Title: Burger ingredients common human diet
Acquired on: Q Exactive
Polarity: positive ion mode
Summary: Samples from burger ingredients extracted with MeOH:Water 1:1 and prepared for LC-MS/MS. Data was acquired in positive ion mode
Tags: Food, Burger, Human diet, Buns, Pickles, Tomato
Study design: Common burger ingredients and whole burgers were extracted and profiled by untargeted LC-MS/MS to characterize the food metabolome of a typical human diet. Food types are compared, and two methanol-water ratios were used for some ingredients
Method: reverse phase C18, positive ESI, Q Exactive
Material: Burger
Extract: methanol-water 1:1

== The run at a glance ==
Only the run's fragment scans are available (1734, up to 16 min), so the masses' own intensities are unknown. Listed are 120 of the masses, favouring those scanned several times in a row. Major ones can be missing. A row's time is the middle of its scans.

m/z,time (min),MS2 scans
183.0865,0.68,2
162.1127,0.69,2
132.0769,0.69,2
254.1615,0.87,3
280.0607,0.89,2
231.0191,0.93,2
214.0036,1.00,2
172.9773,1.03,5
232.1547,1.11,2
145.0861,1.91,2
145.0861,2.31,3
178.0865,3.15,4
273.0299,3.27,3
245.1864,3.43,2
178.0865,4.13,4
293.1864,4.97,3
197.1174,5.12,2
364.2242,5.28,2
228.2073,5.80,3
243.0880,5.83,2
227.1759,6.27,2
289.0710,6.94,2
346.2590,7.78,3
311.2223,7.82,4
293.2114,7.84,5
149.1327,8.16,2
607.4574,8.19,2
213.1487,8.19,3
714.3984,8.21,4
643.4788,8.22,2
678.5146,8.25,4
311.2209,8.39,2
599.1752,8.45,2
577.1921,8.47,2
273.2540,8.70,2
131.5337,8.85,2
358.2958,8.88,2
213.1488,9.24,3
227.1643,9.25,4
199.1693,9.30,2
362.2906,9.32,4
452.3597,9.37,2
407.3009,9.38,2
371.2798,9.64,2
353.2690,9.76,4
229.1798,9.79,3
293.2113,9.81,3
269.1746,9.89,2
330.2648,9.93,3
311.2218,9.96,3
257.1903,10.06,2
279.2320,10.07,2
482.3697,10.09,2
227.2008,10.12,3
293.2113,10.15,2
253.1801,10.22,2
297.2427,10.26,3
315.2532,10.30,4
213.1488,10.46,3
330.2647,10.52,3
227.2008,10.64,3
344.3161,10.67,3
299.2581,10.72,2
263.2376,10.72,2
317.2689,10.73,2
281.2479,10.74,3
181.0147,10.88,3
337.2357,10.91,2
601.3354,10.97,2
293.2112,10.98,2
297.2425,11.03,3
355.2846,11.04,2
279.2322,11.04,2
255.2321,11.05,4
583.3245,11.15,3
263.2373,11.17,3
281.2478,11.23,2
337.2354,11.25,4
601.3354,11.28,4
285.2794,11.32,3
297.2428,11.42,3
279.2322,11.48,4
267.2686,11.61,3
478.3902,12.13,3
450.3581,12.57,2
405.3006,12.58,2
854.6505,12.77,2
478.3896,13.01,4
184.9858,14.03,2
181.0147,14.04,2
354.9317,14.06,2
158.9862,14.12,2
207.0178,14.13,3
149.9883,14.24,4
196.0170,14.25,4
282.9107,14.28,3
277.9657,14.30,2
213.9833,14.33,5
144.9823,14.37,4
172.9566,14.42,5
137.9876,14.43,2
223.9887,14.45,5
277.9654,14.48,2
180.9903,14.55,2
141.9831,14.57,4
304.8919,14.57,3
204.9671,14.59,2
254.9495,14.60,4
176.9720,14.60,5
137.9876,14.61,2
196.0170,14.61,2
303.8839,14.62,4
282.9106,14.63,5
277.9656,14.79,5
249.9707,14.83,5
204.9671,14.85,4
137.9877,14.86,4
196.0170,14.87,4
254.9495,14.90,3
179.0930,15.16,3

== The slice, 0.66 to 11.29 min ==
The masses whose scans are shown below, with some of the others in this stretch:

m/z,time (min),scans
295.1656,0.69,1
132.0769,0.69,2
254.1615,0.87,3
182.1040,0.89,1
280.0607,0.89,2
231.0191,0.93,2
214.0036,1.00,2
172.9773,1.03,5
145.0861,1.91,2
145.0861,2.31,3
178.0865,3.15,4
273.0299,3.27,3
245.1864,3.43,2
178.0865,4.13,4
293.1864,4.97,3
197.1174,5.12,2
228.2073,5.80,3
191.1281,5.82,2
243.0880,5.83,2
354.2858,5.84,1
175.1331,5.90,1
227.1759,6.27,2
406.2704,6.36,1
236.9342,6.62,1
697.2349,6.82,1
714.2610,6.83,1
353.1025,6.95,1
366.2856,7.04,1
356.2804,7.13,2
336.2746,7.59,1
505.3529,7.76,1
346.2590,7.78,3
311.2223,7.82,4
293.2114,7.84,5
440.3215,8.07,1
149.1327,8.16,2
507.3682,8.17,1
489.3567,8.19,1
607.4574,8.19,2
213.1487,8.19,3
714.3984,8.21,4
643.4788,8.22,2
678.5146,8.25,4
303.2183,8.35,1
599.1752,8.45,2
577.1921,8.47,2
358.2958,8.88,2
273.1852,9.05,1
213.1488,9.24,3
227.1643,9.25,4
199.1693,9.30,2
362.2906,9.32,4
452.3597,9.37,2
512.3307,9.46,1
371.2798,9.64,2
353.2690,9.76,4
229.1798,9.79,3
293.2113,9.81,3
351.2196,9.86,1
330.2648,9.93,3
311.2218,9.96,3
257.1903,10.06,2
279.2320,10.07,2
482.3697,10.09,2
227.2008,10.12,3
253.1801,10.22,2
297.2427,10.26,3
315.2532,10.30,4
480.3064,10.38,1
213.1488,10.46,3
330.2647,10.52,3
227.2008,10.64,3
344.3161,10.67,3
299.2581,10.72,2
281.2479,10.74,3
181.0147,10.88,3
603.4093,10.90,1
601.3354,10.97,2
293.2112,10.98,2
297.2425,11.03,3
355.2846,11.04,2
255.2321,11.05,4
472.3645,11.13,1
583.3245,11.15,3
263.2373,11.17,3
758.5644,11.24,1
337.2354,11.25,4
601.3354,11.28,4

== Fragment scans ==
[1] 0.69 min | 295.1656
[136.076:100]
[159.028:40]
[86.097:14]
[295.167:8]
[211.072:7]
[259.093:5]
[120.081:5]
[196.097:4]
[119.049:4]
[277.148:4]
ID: Likely H-Tyr-Ile-OH, CCC(C)C(NC(=O)C(N)Cc1ccc(O)cc1)C(=O)O or a close isomer (C15H22N2O4, [M+H]+). (p = 0.88).
Annotated peaks:
  m/z 295.167 C15H23N2O4+ (precursor)
  m/z 211.072 C9H11N2O4+ loss of C6H12
  m/z 196.097 C10H14NO3+ loss of C5H9NO
  m/z 136.076 C8H10NO+
  m/z 120.081 C8H10N+
  m/z 119.049 C8H7O+
  m/z 86.097 C5H12N+
Structure candidates for C15H22N2O4 [M+H]+, most likely first:
  H-Tyr-Ile-OH, CCC(C)C(NC(=O)C(N)Cc1ccc(O)cc1)C(=O)O: 0.15
  H-Tyr-Leu-OH, CC(C)CC(NC(=O)C(N)Cc1ccc(O)cc1)C(=O)O: 0.09
  none of these: 0.76

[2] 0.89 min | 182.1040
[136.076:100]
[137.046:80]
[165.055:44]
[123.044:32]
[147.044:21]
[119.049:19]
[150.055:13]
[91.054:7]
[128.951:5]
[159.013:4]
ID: Losses from the precursor: C2H7N to 137.046. Low-mass fragments fit 137.046 C5H5N4O+, 136.076 C8H10NO+, 123.044 C7H7O2+.

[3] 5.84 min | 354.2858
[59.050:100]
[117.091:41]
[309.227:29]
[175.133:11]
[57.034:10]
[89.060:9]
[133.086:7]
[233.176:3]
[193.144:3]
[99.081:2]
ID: Likely formula C17H36O6 ([M+NH4]+, ion C17H40NO6+). (p = 0.96).
Annotated peaks:
  m/z 309.227 C15H33O6+ loss of C2H7N
  m/z 175.133 C9H19O3+
  m/z 133.086 C6H13O3+
  m/z 117.091 C6H13O2+
  m/z 89.060 C4H9O2+
  m/z 59.050 C3H7O+
  m/z 57.034 C3H5O+
Structure candidates for C17H36O6 [M+NH4]+, most likely first:
  CCOCC(C)OCC(C)OCC(C)OCC(C)OCC(C)O: 0.46
  CCOC(C)COC(C)COC(C)COC(C)COC(C)CO: 0.29
  none of these: 0.25

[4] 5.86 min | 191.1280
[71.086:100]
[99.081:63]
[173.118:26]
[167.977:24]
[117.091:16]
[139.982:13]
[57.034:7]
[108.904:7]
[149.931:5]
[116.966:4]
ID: Likely formula C9H18O4 ([M+H]+, ion C9H19O4+). (p = 0.97).
Annotated peaks:
  m/z 173.118 C9H17O3+ loss of H2O
  m/z 117.091 C6H13O2+ loss of C3H6O2
  m/z 99.081 C6H11O+ loss of C3H8O3
  m/z 71.086 C5H11+
  m/z 57.034 C3H5O+
Structure candidates for C9H18O4 [M+H]+, most likely first:
  [(2R)-2,3-dihydroxypropyl] hexanoate, CCCCCC(=O)OCC(O)CO: 0.49
  none of these: 0.51

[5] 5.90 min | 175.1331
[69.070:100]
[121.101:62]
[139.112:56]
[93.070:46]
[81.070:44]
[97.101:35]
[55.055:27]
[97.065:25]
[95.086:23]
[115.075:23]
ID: Likely formula C9H18O3 ([M+H]+, ion C9H19O3+). (p = 0.97).
Annotated peaks:
  m/z 139.112 C9H15O+ loss of 2 H2O
  m/z 121.101 C9H13+ loss of 3 H2O
  m/z 115.075 C6H11O2+ loss of C3H8O
  m/z 97.101 C7H13+ loss of C2H6O3
  m/z 97.065 C6H9O+
  m/z 95.086 C7H11+
  m/z 93.070 C7H9+
  m/z 81.070 C6H9+
  m/z 69.070 C5H9+
  m/z 55.055 C4H7+
Structure candidates for C9H18O3 [M+H]+, most likely first:
  9-Hydroxynonanoic acid, O=C(O)CCCCCCCCO: 0.11
  Nonanoic acid, 3-hydroxy-, (S)-, CCCCCCC(O)CC(=O)O: 0.04
  none of these: 0.85

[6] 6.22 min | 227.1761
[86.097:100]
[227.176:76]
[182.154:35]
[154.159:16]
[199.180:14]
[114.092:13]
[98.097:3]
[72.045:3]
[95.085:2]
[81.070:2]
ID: The ion is C12H23N2O2+. (p = 1.00). Class: Carboxylic acids and derivatives.
Annotated peaks:
  m/z 227.176 C12H23N2O2+ (precursor)
  m/z 199.180 C11H23N2O+ loss of CO
  m/z 182.154 C11H20NO+ loss of CH3NO
  m/z 154.159 C10H20N+ loss of C2H3NO2
  m/z 114.092 C6H12NO+
  m/z 86.097 C5H12N+

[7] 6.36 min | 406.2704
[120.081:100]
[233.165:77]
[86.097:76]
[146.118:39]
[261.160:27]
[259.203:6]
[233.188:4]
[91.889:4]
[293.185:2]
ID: Likely formula C22H35N3O4 ([M+H]+, ion C22H36N3O4+). (p = 0.99).
Annotated peaks:
  m/z 261.160 C15H21N2O2+
  m/z 233.165 C14H21N2O+
  m/z 146.118 C7H16NO2+
  m/z 120.081 C8H10N+
  m/z 86.097 C5H12N+

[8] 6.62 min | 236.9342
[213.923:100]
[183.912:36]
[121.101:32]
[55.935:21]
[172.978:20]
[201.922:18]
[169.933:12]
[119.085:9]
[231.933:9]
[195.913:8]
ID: Reads as inorganic or metal-containing ion. (p = 0.80)

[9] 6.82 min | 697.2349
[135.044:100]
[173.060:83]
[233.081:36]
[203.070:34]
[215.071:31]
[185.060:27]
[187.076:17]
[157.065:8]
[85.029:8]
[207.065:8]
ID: The ion is C32H41O17+. (p = 0.98).
Annotated peaks:
  m/z 233.081 C13H13O4+
  m/z 215.071 C13H11O3+
  m/z 207.065 C11H11O4+
  m/z 203.070 C12H11O3+
  m/z 187.076 C12H11O2+
  m/z 185.060 C12H9O2+
  m/z 173.060 C11H9O2+
  m/z 157.065 C11H9O+
  m/z 135.044 C8H7O2+
  m/z 85.029 C4H5O2+

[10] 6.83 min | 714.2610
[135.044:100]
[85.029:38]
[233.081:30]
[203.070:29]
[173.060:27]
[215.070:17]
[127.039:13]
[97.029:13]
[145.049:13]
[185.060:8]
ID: Likely formula C32H40O17 ([M+NH4]+, ion C32H44NO17+). (p = 0.99).
Annotated peaks:
  m/z 233.081 C13H13O4+
  m/z 215.070 C13H11O3+
  m/z 203.070 C12H11O3+
  m/z 185.060 C12H9O2+
  m/z 173.060 C11H9O2+
  m/z 145.049 C6H9O4+
  m/z 135.044 C8H7O2+
  m/z 127.039 C6H7O3+
  m/z 97.029 C5H5O2+
  m/z 85.029 C4H5O2+
Structure candidates for C32H40O17 [M+NH4]+, most likely first:
  Sesamolinol 4'-O-b-glucosyl (1->6)-O-b-glucoside, COc1cc(OC2OCC3C(c4ccc5c(c4)OCO5)OCC23)ccc1OC1OC(COC2OC(CO)C(O)C(O)C2O)C(O)C(O)C1O: 0.18
  none of these: 0.82

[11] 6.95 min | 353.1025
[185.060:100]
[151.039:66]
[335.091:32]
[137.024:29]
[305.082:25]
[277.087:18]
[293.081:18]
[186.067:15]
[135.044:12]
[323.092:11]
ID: The ion is C20H17O6+. (p = 1.00).
Annotated peaks:
  m/z 335.091 C20H15O5+ loss of H2O
  m/z 323.092 C19H15O5+ loss of CH2O
  m/z 293.081 C18H13O4+ loss of C2H4O2
  m/z 277.087 C18H13O3+ loss of C2H4O3
  m/z 186.067 C12H10O2+•
  m/z 185.060 C12H9O2+
  m/z 151.039 C8H7O3+
  m/z 137.024 C7H5O3+
  m/z 135.044 C8H7O2+

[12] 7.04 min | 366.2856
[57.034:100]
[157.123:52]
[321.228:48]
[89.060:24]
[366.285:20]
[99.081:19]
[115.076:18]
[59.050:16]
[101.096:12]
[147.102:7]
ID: The ion is C18H40NO6+. (p = 0.94).
Annotated peaks:
  m/z 366.285 C18H40NO6+ (precursor)
  m/z 321.228 C16H33O6+ loss of C2H7N
  m/z 157.123 C9H17O2+
  m/z 147.102 C7H15O3+
  m/z 115.076 C6H11O2+
  m/z 101.096 C6H13O+
  m/z 99.081 C6H11O+
  m/z 89.060 C4H9O2+
  m/z 59.050 C3H7O+
  m/z 57.034 C3H5O+

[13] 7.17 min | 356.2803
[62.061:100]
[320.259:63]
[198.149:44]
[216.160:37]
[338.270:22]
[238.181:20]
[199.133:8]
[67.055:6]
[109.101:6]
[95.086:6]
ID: Likely formula C20H37NO4 ([M+H]+, ion C20H38NO4+). (p = 0.90).
Annotated peaks:
  m/z 338.270 C20H36NO3+ loss of H2O
  m/z 320.259 C20H34NO2+ loss of 2 H2O
  m/z 238.181 C14H24NO2+
  m/z 216.160 C11H22NO3+
  m/z 199.133 C11H19O3+
  m/z 198.149 C11H20NO2+
  m/z 109.101 C8H13+
  m/z 95.086 C7H11+
  m/z 67.055 C5H7+
  m/z 62.061 C2H8NO+

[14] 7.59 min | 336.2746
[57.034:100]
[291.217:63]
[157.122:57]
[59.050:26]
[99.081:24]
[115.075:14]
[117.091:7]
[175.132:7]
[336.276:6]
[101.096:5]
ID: The ion is C17H38NO5+. (p = 0.95). Class: Organooxygen compounds.
Annotated peaks:
  m/z 336.276 C17H38NO5+ (precursor)
  m/z 291.217 C15H31O5+ loss of C2H7N
  m/z 175.132 C9H19O3+
  m/z 157.122 C9H17O2+
  m/z 117.091 C6H13O2+
  m/z 115.075 C6H11O2+
  m/z 101.096 C6H13O+
  m/z 99.081 C6H11O+
  m/z 59.050 C3H7O+
  m/z 57.034 C3H5O+

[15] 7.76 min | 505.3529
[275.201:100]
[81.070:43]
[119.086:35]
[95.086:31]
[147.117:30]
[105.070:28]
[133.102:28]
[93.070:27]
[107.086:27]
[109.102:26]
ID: The ion is C30H49O6+. (p = 0.99).
Annotated peaks:
  m/z 275.201 C18H27O2+
  m/z 147.117 C11H15+
  m/z 133.102 C10H13+
  m/z 119.086 C9H11+
  m/z 109.102 C8H13+
  m/z 107.086 C8H11+
  m/z 105.070 C8H9+
  m/z 95.086 C7H11+
  m/z 93.070 C7H9+
  m/z 81.070 C6H9+

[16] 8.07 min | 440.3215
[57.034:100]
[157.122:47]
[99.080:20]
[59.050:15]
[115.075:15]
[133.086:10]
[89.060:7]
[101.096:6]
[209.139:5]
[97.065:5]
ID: Likely formula C21H42O8 ([M+NH4]+, ion C21H46NO8+). (p = 0.95).
Annotated peaks:
  m/z 209.139 C9H21O5+
  m/z 157.122 C9H17O2+
  m/z 133.086 C6H13O3+
  m/z 115.075 C6H11O2+
  m/z 101.096 C6H13O+
  m/z 99.080 C6H11O+
  m/z 97.065 C6H9O+
  m/z 89.060 C4H9O2+
  m/z 59.050 C3H7O+
  m/z 57.034 C3H5O+
Structure candidates for C21H42O8 [M+NH4]+, most likely first:
  C=CCOCC(C)OCC(C)OCC(C)OCC(C)OCCOCCOCCO (in silico): 0.18
  C=C(C)OCC(C)OCC(C)OCC(C)OCC(C)OCCOCCOCCO (in silico): 0.03
  none of these: 0.79

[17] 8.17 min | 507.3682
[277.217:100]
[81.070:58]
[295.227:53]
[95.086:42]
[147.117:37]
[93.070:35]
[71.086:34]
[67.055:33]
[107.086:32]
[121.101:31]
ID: The ion is C30H51O6+. (p = 0.98).
Annotated peaks:
  m/z 295.227 C18H31O3+
  m/z 277.217 C18H29O2+
  m/z 147.117 C11H15+
  m/z 121.101 C9H13+
  m/z 107.086 C8H11+
  m/z 95.086 C7H11+
  m/z 93.070 C7H9+
  m/z 81.070 C6H9+
  m/z 71.086 C5H11+
  m/z 67.055 C5H7+

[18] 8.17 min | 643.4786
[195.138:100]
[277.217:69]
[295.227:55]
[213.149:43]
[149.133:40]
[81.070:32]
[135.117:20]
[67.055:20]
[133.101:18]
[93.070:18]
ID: The ion is C36H67O9+. Another ion of the same compound would help confirm this. (p = 0.92).
Annotated peaks:
  m/z 295.227 C18H31O3+
  m/z 277.217 C18H29O2+
  m/z 213.149 C12H21O3+
  m/z 195.138 C12H19O2+
  m/z 149.133 C11H17+
  m/z 135.117 C10H15+
  m/z 133.101 C10H13+
  m/z 93.070 C7H9+
  m/z 81.070 C6H9+
  m/z 67.055 C5H7+

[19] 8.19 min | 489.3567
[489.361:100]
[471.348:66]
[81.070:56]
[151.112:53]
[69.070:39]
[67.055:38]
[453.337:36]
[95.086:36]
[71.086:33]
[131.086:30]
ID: The ion is C30H49O5+. (p = 0.99).
Annotated peaks:
  m/z 489.361 C30H49O5+ (precursor)
  m/z 471.348 C30H47O4+ loss of H2O
  m/z 453.337 C30H45O3+ loss of 2 H2O
  m/z 151.112 C10H15O+
  m/z 131.086 C10H11+
  m/z 95.086 C7H11+
  m/z 81.070 C6H9+
  m/z 71.086 C5H11+
  m/z 69.070 C5H9+
  m/z 67.055 C5H7+

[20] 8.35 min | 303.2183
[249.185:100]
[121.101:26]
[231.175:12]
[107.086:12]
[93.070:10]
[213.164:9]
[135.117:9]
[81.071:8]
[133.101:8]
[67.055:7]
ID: Likely formula C16H30O5 ([M+H]+, ion C16H31O5+). (p = 0.98).
Annotated peaks:
  m/z 249.185 C16H25O2+ loss of 3 H2O
  m/z 231.175 C16H23O+
  m/z 213.164 C16H21+
  m/z 135.117 C10H15+
  m/z 133.101 C10H13+
  m/z 121.101 C9H13+
  m/z 107.086 C8H11+
  m/z 93.070 C7H9+
  m/z 81.071 C6H9+
  m/z 67.055 C5H7+

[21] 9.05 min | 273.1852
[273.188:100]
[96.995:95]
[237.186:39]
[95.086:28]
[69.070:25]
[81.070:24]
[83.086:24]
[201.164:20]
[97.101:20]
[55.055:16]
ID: Low-mass fragments fit 97.101 C7H13+, 95.086 C7H11+, 83.086 C6H11+, 81.070 C6H9+, 69.070 C5H9+, 55.055 C4H7+.

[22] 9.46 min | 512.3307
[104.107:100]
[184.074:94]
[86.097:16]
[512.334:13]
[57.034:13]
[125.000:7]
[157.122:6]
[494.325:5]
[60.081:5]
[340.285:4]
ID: Low-mass fragments fit 157.122 C9H17O2+, 104.107 C5H14NO+, 86.097 C5H12N+, 57.034 C3H5O+.

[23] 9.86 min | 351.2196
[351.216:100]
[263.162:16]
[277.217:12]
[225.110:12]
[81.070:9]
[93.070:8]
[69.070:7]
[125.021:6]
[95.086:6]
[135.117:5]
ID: Low-mass fragments fit 135.117 C10H15+, 95.086 C7H11+, 93.070 C7H9+, 81.070 C6H9+, 69.070 C5H9+.

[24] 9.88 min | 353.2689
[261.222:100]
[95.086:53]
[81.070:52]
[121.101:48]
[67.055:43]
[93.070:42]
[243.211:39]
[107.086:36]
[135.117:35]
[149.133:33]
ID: A weak lead: MG 18:3, C21H36O4, [M+H]+. (p = 0.57).
Annotated peaks:
  m/z 261.222 C18H29O+ loss of C3H8O3
  m/z 243.211 C18H27+
  m/z 149.133 C11H17+
  m/z 135.117 C10H15+
  m/z 121.101 C9H13+
  m/z 107.086 C8H11+
  m/z 95.086 C7H11+
  m/z 93.070 C7H9+
  m/z 81.070 C6H9+
  m/z 67.055 C5H7+

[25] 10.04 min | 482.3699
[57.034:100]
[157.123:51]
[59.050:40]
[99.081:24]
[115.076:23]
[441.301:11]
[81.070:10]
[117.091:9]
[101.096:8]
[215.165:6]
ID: Likely formula C24H48O8 ([M+NH4]+, ion C24H52NO8+). (p = 0.87).
Annotated peaks:
  m/z 215.165 C12H23O3+
  m/z 157.123 C9H17O2+
  m/z 117.091 C6H13O2+
  m/z 115.076 C6H11O2+
  m/z 101.096 C6H13O+
  m/z 99.081 C6H11O+
  m/z 81.070 C6H9+
  m/z 59.050 C3H7O+
  m/z 57.034 C3H5O+
Structure candidates for C24H48O8 [M+NH4]+, most likely first:
  C=CCOCC(C)OCC(C)OCC(C)OCC(C)OCC(C)OCC(C)OCC(C)O (in silico): 0.22
  none of these: 0.78

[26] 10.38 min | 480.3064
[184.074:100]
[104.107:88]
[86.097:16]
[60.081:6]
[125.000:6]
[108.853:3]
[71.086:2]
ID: A weak lead: LPC 15:1, C23H46NO7P, [M+H]+. (p = 0.57).
Annotated peaks:
  m/z 184.074 C5H15NO4P+
  m/z 125.000 C2H6O4P+
  m/z 104.107 C5H14NO+
  m/z 86.097 C5H12N+
  m/z 60.081 C3H10N+

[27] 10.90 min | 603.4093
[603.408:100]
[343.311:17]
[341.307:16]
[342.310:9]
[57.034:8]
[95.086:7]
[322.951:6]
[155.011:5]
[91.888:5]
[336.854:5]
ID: The ion is C30H60NaO10+. Another ion of the same compound would help confirm this.

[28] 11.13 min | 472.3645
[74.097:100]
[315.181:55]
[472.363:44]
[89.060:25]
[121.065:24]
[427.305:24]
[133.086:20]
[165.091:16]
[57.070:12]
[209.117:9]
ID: Tentative composition C26H50NO6+. (p = 0.59).
Annotated peaks:
  m/z 472.363 C26H50NO6+ (precursor)
  m/z 427.305 C24H43O6+ loss of C2H7N
  m/z 315.181 C16H27O6+
  m/z 209.117 C12H17O3+
  m/z 165.091 C10H13O2+
  m/z 121.065 C8H9O+
  m/z 57.070 C4H9+

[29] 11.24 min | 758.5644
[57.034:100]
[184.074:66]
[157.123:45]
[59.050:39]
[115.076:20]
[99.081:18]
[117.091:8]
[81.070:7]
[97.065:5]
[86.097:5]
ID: Low-mass fragments fit 157.123 C9H17O2+, 117.091 C6H13O2+, 115.076 C6H11O2+, 99.081 C6H11O+, 97.065 C6H9O+, 81.070 C6H9+, 59.050 C3H7O+, 57.034 C3H5O+.

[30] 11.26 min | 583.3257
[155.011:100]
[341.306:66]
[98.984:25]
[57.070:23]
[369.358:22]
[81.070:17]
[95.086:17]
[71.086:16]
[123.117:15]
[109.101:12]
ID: Probably LPI 18:0, C27H53O12P, as [M+H-H2O]+. (p = 0.81).
Annotated peaks:
  m/z 341.306 C21H41O3+
  m/z 155.011 C3H8O5P+
  m/z 123.117 C9H15+
  m/z 109.101 C8H13+
  m/z 98.984 H4O4P+
  m/z 95.086 C7H11+
  m/z 81.070 C6H9+
  m/z 71.086 C5H11+
  m/z 57.070 C4H9+

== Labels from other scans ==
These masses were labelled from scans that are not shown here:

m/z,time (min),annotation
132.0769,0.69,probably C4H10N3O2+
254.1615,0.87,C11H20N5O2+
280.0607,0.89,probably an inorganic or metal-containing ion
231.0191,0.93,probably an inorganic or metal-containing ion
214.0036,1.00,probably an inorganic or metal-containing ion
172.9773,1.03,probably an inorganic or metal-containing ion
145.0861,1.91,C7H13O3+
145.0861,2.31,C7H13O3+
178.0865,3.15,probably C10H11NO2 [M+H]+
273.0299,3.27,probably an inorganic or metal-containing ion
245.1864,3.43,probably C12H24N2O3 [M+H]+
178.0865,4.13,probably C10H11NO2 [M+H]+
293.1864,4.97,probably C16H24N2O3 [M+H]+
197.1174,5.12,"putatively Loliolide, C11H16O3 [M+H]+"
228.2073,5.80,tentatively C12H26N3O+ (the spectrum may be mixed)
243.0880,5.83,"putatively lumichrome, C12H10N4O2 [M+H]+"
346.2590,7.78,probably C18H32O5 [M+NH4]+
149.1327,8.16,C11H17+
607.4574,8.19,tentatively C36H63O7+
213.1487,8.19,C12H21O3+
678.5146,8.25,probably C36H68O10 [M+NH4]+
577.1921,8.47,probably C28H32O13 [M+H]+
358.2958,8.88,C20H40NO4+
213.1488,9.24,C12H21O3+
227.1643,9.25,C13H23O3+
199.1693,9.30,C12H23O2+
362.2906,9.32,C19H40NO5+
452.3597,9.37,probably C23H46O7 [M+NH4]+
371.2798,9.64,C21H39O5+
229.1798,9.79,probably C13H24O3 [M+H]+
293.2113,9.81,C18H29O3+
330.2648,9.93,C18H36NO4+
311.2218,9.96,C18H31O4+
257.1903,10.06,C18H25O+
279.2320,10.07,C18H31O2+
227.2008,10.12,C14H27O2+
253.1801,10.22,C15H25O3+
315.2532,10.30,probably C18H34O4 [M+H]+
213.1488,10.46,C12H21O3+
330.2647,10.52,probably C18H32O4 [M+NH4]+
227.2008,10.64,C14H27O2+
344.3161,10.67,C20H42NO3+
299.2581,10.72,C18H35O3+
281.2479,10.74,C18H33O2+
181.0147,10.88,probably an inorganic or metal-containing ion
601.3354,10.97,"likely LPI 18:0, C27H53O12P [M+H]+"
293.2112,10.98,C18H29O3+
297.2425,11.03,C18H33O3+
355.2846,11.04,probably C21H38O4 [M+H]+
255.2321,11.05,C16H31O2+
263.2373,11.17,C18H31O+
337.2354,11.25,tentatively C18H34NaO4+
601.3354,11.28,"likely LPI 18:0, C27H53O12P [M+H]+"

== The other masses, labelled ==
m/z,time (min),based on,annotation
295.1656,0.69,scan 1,"likely H-Tyr-Ile-OH or an isomer, C15H22N2O4 [M+H]+"
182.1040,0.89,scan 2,unassigned
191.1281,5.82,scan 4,probably C9H18O4 [M+H]+
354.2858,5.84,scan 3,probably C17H36O6 [M+NH4]+
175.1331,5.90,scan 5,probably C9H18O3 [M+H]+
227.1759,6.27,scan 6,C12H23N2O2+
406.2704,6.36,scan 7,probably C22H35N3O4 [M+H]+
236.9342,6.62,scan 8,probably an inorganic or metal-containing ion
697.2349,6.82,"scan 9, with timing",probably [M+H]+ of the molecule that gives 714.2610 (C32H40O17)
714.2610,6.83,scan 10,probably C32H40O17 [M+NH4]+
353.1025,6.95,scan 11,C20H17O6+
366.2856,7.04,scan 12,C18H40NO6+
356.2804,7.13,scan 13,probably C20H37NO4 [M+H]+
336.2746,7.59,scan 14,C17H38NO5+
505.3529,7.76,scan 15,C30H49O6+
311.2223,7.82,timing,probably [M+H-H2O]+ of the molecule that gives 346.2590 (C18H32O5)
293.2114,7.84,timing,probably [M+H-2H2O]+ of the molecule that gives 346.2590 (C18H32O5)
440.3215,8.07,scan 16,probably C21H42O8 [M+NH4]+
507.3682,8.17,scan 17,C30H51O6+
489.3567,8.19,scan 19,C30H49O5+
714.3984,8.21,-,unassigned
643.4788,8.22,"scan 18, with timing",probably [M+H-H2O]+ of the molecule that gives 678.5146 (C36H68O10)
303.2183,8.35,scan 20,probably C16H30O5 [M+H]+
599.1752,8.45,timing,probably [M+Na]+ of the molecule that gives 577.1921 (C28H32O13)
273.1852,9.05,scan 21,unassigned
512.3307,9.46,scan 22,unassigned
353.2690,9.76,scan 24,"tentatively MG 18:3, C21H36O4 [M+H]+"
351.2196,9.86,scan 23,unassigned
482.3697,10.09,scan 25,"probably C24H48O8 [M+NH4]+, in a PEG-type series, so probably a contaminant"
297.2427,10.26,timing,probably [M+H-H2O]+ of the molecule that gives 315.2532 (C18H34O4)
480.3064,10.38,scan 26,"tentatively LPC 15:1, C23H46NO7P [M+H]+"
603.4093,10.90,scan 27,probably C30H60NaO10+
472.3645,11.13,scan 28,"tentatively C26H50NO6+, in a PEG-type series, so probably a contaminant"
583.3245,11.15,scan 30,"likely LPI 18:0, C27H53O12P [M+H-H2O]+"
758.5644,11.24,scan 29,unassigned

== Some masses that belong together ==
- At 6.83 min, 2 masses probably come from one molecule, C32H40O17: 714.2610 [M+NH4]+ and 697.2349 [M+H]+.
- At 7.78 min, 3 masses probably come from one molecule, C18H32O5: 346.2590 [M+NH4]+, 311.2223 [M+H-H2O]+ and 293.2114 [M+H-2H2O]+.
- At 8.25 min, 2 masses probably come from one molecule, C36H68O10: 678.5146 [M+NH4]+ and 643.4788 [M+H-H2O]+.
- At 8.47 min, 2 masses probably come from one molecule, C28H32O13: 577.1921 [M+H]+ and 599.1752 [M+Na]+.
- At 10.30 min, 2 masses probably come from one molecule, C18H34O4: 315.2532 [M+H]+ and 297.2427 [M+H-H2O]+.